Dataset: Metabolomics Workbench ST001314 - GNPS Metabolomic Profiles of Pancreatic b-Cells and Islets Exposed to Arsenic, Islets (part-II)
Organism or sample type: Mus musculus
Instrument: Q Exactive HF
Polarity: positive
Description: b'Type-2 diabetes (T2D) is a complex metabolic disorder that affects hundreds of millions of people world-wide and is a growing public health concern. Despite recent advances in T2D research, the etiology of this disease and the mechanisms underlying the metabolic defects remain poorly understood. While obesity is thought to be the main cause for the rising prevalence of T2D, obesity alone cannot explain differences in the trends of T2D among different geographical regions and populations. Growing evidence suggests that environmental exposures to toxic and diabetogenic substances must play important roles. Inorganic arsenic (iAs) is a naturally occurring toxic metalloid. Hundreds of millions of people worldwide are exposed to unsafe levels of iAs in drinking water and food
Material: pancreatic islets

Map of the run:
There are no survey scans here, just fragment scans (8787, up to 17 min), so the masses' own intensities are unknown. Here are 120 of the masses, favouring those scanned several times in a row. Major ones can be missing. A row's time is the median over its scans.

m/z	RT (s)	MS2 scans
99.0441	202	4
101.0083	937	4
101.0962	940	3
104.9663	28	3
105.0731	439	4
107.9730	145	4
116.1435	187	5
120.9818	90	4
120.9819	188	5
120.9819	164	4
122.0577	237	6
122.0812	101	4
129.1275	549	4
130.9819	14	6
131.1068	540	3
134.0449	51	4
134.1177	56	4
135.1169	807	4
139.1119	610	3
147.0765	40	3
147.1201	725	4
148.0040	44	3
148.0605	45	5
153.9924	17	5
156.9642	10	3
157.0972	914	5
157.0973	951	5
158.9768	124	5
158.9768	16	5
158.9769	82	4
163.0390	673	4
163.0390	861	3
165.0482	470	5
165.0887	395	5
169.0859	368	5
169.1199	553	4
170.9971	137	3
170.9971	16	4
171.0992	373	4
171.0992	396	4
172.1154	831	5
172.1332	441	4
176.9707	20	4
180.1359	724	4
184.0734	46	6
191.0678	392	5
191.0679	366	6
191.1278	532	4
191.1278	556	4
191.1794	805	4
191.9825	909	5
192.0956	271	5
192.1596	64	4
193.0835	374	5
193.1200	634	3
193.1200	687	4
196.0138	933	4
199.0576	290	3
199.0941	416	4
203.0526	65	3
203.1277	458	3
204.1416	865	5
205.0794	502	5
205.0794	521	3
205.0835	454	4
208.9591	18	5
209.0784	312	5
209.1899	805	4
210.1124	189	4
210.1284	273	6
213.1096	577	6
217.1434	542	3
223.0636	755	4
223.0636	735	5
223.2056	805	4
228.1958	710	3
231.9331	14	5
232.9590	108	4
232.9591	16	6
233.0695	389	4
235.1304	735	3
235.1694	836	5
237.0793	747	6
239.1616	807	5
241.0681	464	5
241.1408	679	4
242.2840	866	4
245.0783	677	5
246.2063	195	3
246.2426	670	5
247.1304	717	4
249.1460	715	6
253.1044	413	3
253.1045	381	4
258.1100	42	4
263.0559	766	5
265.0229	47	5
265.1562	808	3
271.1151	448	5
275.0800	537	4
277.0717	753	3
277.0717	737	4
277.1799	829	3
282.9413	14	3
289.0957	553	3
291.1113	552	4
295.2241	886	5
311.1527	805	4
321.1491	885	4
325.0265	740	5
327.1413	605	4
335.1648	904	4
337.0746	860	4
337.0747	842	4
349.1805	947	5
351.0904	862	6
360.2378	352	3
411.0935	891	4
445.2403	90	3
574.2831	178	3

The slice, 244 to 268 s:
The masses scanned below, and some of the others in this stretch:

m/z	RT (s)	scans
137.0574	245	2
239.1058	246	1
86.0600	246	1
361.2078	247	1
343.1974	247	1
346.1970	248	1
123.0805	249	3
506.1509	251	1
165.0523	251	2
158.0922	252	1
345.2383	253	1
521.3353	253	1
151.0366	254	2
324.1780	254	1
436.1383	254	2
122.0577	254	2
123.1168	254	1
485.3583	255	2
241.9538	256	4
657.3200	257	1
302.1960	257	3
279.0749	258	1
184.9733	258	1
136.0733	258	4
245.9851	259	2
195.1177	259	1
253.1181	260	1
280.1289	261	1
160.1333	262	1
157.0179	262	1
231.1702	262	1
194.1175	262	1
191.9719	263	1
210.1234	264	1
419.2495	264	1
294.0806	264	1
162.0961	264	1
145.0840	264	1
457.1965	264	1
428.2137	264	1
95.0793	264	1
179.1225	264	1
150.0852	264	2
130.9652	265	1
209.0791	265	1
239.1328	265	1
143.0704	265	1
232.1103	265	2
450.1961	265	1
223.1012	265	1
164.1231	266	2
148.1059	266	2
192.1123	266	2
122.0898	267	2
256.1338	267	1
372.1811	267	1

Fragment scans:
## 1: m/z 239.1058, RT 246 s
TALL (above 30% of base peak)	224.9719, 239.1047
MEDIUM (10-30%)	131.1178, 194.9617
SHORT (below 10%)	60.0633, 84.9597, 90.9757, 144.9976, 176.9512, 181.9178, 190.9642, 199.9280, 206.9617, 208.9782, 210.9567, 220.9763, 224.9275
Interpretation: Composition C8H19N2O4S+; not identified further.

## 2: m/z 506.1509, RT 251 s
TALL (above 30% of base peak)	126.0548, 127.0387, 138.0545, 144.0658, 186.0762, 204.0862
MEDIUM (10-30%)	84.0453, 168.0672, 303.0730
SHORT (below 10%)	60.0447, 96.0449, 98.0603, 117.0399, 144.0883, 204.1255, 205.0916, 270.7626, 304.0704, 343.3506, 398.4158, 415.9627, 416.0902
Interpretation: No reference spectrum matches. No confident formula.

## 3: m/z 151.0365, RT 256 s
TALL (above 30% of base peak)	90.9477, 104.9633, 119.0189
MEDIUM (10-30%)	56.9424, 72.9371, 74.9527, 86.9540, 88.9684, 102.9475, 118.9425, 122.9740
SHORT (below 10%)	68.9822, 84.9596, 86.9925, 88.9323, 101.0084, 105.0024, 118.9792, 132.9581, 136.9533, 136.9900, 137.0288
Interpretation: Likely inorganic or metal-containing ion.

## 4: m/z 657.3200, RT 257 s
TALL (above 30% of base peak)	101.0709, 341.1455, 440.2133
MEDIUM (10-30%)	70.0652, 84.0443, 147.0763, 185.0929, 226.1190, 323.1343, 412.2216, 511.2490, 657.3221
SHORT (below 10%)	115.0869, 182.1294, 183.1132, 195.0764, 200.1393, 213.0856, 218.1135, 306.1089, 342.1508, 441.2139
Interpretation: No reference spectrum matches. No confident formula.

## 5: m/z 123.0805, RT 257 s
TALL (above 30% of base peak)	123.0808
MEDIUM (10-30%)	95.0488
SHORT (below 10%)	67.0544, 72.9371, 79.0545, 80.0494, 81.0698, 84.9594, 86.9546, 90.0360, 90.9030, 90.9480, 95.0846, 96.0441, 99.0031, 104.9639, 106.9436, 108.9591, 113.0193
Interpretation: Ion C8H11O+, likely [M+H]+ of C8H10O; structure open.

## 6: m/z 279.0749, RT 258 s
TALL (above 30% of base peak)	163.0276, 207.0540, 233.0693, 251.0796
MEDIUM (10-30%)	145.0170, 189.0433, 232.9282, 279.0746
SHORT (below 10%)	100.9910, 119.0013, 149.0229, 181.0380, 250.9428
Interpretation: Likely metal adduct ion.

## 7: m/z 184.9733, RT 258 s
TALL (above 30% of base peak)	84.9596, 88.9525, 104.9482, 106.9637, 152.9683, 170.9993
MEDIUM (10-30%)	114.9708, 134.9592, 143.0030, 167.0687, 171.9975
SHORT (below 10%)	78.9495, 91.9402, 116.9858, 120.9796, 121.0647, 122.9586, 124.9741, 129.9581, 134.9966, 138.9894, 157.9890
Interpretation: Likely inorganic or metal-containing ion.

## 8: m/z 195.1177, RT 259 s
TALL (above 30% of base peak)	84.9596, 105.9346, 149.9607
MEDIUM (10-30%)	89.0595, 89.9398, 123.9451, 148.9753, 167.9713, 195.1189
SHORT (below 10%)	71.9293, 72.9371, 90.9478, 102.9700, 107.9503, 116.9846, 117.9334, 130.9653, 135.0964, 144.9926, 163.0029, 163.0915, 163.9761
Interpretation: Likely inorganic or metal-containing ion.

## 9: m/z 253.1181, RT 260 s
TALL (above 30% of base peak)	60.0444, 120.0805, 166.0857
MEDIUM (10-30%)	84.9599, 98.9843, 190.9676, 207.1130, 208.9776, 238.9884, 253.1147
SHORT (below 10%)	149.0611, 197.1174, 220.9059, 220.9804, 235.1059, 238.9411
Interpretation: [M+H]+ of C12H16N2O4; probably Ser-phe, NC(CO)C(=O)NC(Cc1ccccc1)C(=O)O or a near isomer. This scan alone may not settle the call.
Annotated peaks: 60.0444 = C2H6NO+; 120.0805 = C8H10N+; 166.0857 = C9H12NO2+ loss of C3H5NO2; 207.1130 = C11H15N2O2+ loss of CH2O2

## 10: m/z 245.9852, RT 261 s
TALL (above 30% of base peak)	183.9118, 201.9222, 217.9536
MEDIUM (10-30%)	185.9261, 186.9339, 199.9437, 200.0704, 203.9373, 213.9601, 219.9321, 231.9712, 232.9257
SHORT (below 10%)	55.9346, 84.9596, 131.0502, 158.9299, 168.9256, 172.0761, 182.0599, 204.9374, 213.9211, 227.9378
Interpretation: Likely inorganic or metal-containing ion.

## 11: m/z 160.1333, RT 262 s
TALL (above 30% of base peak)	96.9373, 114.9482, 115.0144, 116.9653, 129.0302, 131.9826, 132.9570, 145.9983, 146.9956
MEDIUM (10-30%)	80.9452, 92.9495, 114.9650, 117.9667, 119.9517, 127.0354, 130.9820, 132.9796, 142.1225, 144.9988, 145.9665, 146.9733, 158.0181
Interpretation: Ion C8H18NO2+, likely [M+NH4]+ of C8H14O2; structure open. Some main peaks are unassigned, so the spectrum may be mixed.

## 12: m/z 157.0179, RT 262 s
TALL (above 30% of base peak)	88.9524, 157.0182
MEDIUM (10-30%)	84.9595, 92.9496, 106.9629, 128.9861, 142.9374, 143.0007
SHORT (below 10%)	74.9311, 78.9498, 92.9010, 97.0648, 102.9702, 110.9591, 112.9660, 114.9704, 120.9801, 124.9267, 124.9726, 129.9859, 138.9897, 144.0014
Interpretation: Likely inorganic or metal-containing ion.

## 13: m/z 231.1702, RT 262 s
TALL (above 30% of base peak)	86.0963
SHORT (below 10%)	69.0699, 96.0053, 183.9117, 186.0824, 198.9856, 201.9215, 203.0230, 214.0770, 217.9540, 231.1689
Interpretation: Ion formula probably C11H23N2O3+. The call may need more than this one scan.
Annotated peaks: 86.0963 = C5H12N+; 231.1689 = precursor

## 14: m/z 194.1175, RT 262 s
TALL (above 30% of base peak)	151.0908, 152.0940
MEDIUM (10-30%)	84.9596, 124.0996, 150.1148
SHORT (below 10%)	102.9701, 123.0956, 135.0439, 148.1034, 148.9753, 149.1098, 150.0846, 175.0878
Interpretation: Ion formula probably C11H16NO2+. The call may need more than this one scan. Some main peaks are unassigned, so the spectrum may be mixed.

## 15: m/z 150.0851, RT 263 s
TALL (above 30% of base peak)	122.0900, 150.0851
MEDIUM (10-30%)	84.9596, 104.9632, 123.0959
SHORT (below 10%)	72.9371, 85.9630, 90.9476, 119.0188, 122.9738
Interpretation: Likely inorganic or metal-containing ion. This scan alone may not settle the call.

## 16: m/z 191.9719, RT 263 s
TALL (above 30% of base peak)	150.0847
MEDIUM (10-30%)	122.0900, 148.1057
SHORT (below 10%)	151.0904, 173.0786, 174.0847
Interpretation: Likely inorganic or metal-containing ion. This scan alone may not settle the call.

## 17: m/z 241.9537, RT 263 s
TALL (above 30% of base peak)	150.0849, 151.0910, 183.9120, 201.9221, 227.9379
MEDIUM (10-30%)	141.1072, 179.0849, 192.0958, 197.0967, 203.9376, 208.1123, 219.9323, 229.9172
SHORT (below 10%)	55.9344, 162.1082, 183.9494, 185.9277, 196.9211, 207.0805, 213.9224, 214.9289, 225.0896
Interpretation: Probably not a sample metabolite as such: iron adduct ion, FeC4H10O6S+.

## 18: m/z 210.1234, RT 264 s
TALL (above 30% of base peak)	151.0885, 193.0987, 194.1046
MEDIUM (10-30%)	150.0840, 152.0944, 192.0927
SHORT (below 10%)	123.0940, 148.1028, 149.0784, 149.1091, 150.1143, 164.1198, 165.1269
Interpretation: Ion formula probably C10H16N3O2+.

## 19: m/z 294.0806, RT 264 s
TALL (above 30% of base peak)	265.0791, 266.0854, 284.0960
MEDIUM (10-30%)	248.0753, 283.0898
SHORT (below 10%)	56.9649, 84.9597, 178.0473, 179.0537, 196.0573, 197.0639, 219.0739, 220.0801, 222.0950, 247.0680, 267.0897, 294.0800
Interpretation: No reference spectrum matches. No confident formula. Precursor loses CO to 266.0854, CH2O2 to 248.0753.

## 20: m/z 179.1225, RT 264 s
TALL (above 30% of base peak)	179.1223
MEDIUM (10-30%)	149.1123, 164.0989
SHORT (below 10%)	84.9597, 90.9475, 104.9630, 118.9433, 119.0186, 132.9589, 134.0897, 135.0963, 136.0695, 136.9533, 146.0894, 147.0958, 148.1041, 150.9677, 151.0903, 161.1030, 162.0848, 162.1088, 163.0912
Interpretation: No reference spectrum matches. No confident formula. Precursor loses C2H4 to 151.0903, CH2O to 149.1123, CH4O to 147.0958.

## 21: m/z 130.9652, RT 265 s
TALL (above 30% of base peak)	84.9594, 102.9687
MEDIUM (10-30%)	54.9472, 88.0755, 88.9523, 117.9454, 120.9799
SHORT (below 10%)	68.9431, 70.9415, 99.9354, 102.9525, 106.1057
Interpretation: Likely inorganic or metal-containing ion.

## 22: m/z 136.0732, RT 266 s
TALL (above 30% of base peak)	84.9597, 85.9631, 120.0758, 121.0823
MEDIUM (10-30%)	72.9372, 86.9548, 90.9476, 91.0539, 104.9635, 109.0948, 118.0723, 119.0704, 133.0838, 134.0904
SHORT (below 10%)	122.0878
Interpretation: Likely inorganic or metal-containing ion. This scan alone may not settle the call.

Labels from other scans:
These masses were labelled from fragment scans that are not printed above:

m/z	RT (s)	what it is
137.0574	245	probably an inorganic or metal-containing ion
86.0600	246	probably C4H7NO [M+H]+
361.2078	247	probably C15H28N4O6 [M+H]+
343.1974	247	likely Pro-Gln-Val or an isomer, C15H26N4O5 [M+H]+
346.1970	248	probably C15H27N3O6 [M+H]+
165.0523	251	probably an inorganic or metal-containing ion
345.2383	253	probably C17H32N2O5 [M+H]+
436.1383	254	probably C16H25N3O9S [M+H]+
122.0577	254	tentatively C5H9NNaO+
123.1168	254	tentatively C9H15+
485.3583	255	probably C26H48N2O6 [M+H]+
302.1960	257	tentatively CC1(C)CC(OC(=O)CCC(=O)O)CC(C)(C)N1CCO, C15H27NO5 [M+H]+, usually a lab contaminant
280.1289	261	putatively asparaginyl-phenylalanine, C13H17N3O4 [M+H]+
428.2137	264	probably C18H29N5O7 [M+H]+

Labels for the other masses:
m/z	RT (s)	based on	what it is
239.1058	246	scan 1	probably C8H19N2O4S+
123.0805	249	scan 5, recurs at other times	probably C8H10O [M+H]+ (perhaps background, or a peak's tail)
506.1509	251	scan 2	unassigned
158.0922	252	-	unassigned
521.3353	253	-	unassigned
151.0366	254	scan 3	probably an inorganic or metal-containing ion
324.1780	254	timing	probably [M+Na]+ of the molecule that gives 302.1960 (tentatively CC1(C)CC(OC(=O)CCC(=O)O)CC(C)(C)N1CCO), usually a lab contaminant
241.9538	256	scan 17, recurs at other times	probably an iron adduct ion (perhaps background, or a peak's tail)
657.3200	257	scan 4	unassigned
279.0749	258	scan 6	probably a metal adduct ion
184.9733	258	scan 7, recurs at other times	probably an inorganic or metal-containing ion (perhaps background, or a peak's tail)
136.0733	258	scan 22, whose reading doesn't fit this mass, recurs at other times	unassigned (perhaps background, or a peak's tail)
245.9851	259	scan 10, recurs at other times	probably an inorganic or metal-containing ion (perhaps background, or a peak's tail)
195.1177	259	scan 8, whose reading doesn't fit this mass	unassigned
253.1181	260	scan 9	likely Ser-phe or an isomer, C12H16N2O4 [M+H]+
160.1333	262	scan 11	probably C8H14O2 [M+NH4]+ (the spectrum may be mixed)
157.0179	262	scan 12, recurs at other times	probably an inorganic or metal-containing ion (perhaps background, or a peak's tail)
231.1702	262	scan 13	tentatively C11H23N2O3+
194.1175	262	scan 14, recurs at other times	tentatively C11H16NO2+ (the spectrum may be mixed) (perhaps background, or a peak's tail)
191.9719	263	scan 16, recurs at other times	probably an inorganic or metal-containing ion (perhaps background, or a peak's tail)
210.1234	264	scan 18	tentatively C10H16N3O2+
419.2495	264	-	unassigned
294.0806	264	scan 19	unassigned
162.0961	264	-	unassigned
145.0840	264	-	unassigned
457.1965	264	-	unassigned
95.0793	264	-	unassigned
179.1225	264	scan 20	unassigned
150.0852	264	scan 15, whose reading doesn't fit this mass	unassigned
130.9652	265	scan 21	probably an inorganic or metal-containing ion
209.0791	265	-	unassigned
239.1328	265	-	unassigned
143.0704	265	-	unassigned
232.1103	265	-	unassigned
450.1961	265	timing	probably [M+Na]+ of the molecule that gives 428.2137 (C18H29N5O7)
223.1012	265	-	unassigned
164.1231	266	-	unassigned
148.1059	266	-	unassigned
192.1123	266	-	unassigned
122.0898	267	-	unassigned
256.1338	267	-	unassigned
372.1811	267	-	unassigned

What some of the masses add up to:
- At 257 s, 2 masses probably come from one molecule, tentatively CC1(C)CC(OC(=O)CCC(=O)O)CC(C)(C)N1CCO (C15H27NO5), usually a lab contaminant: 302.1960 [M+H]+ and 324.1780 [M+Na]+.
- At 264 s, 2 masses probably come from one molecule, C18H29N5O7: 428.2137 [M+H]+ and 450.1961 [M+Na]+.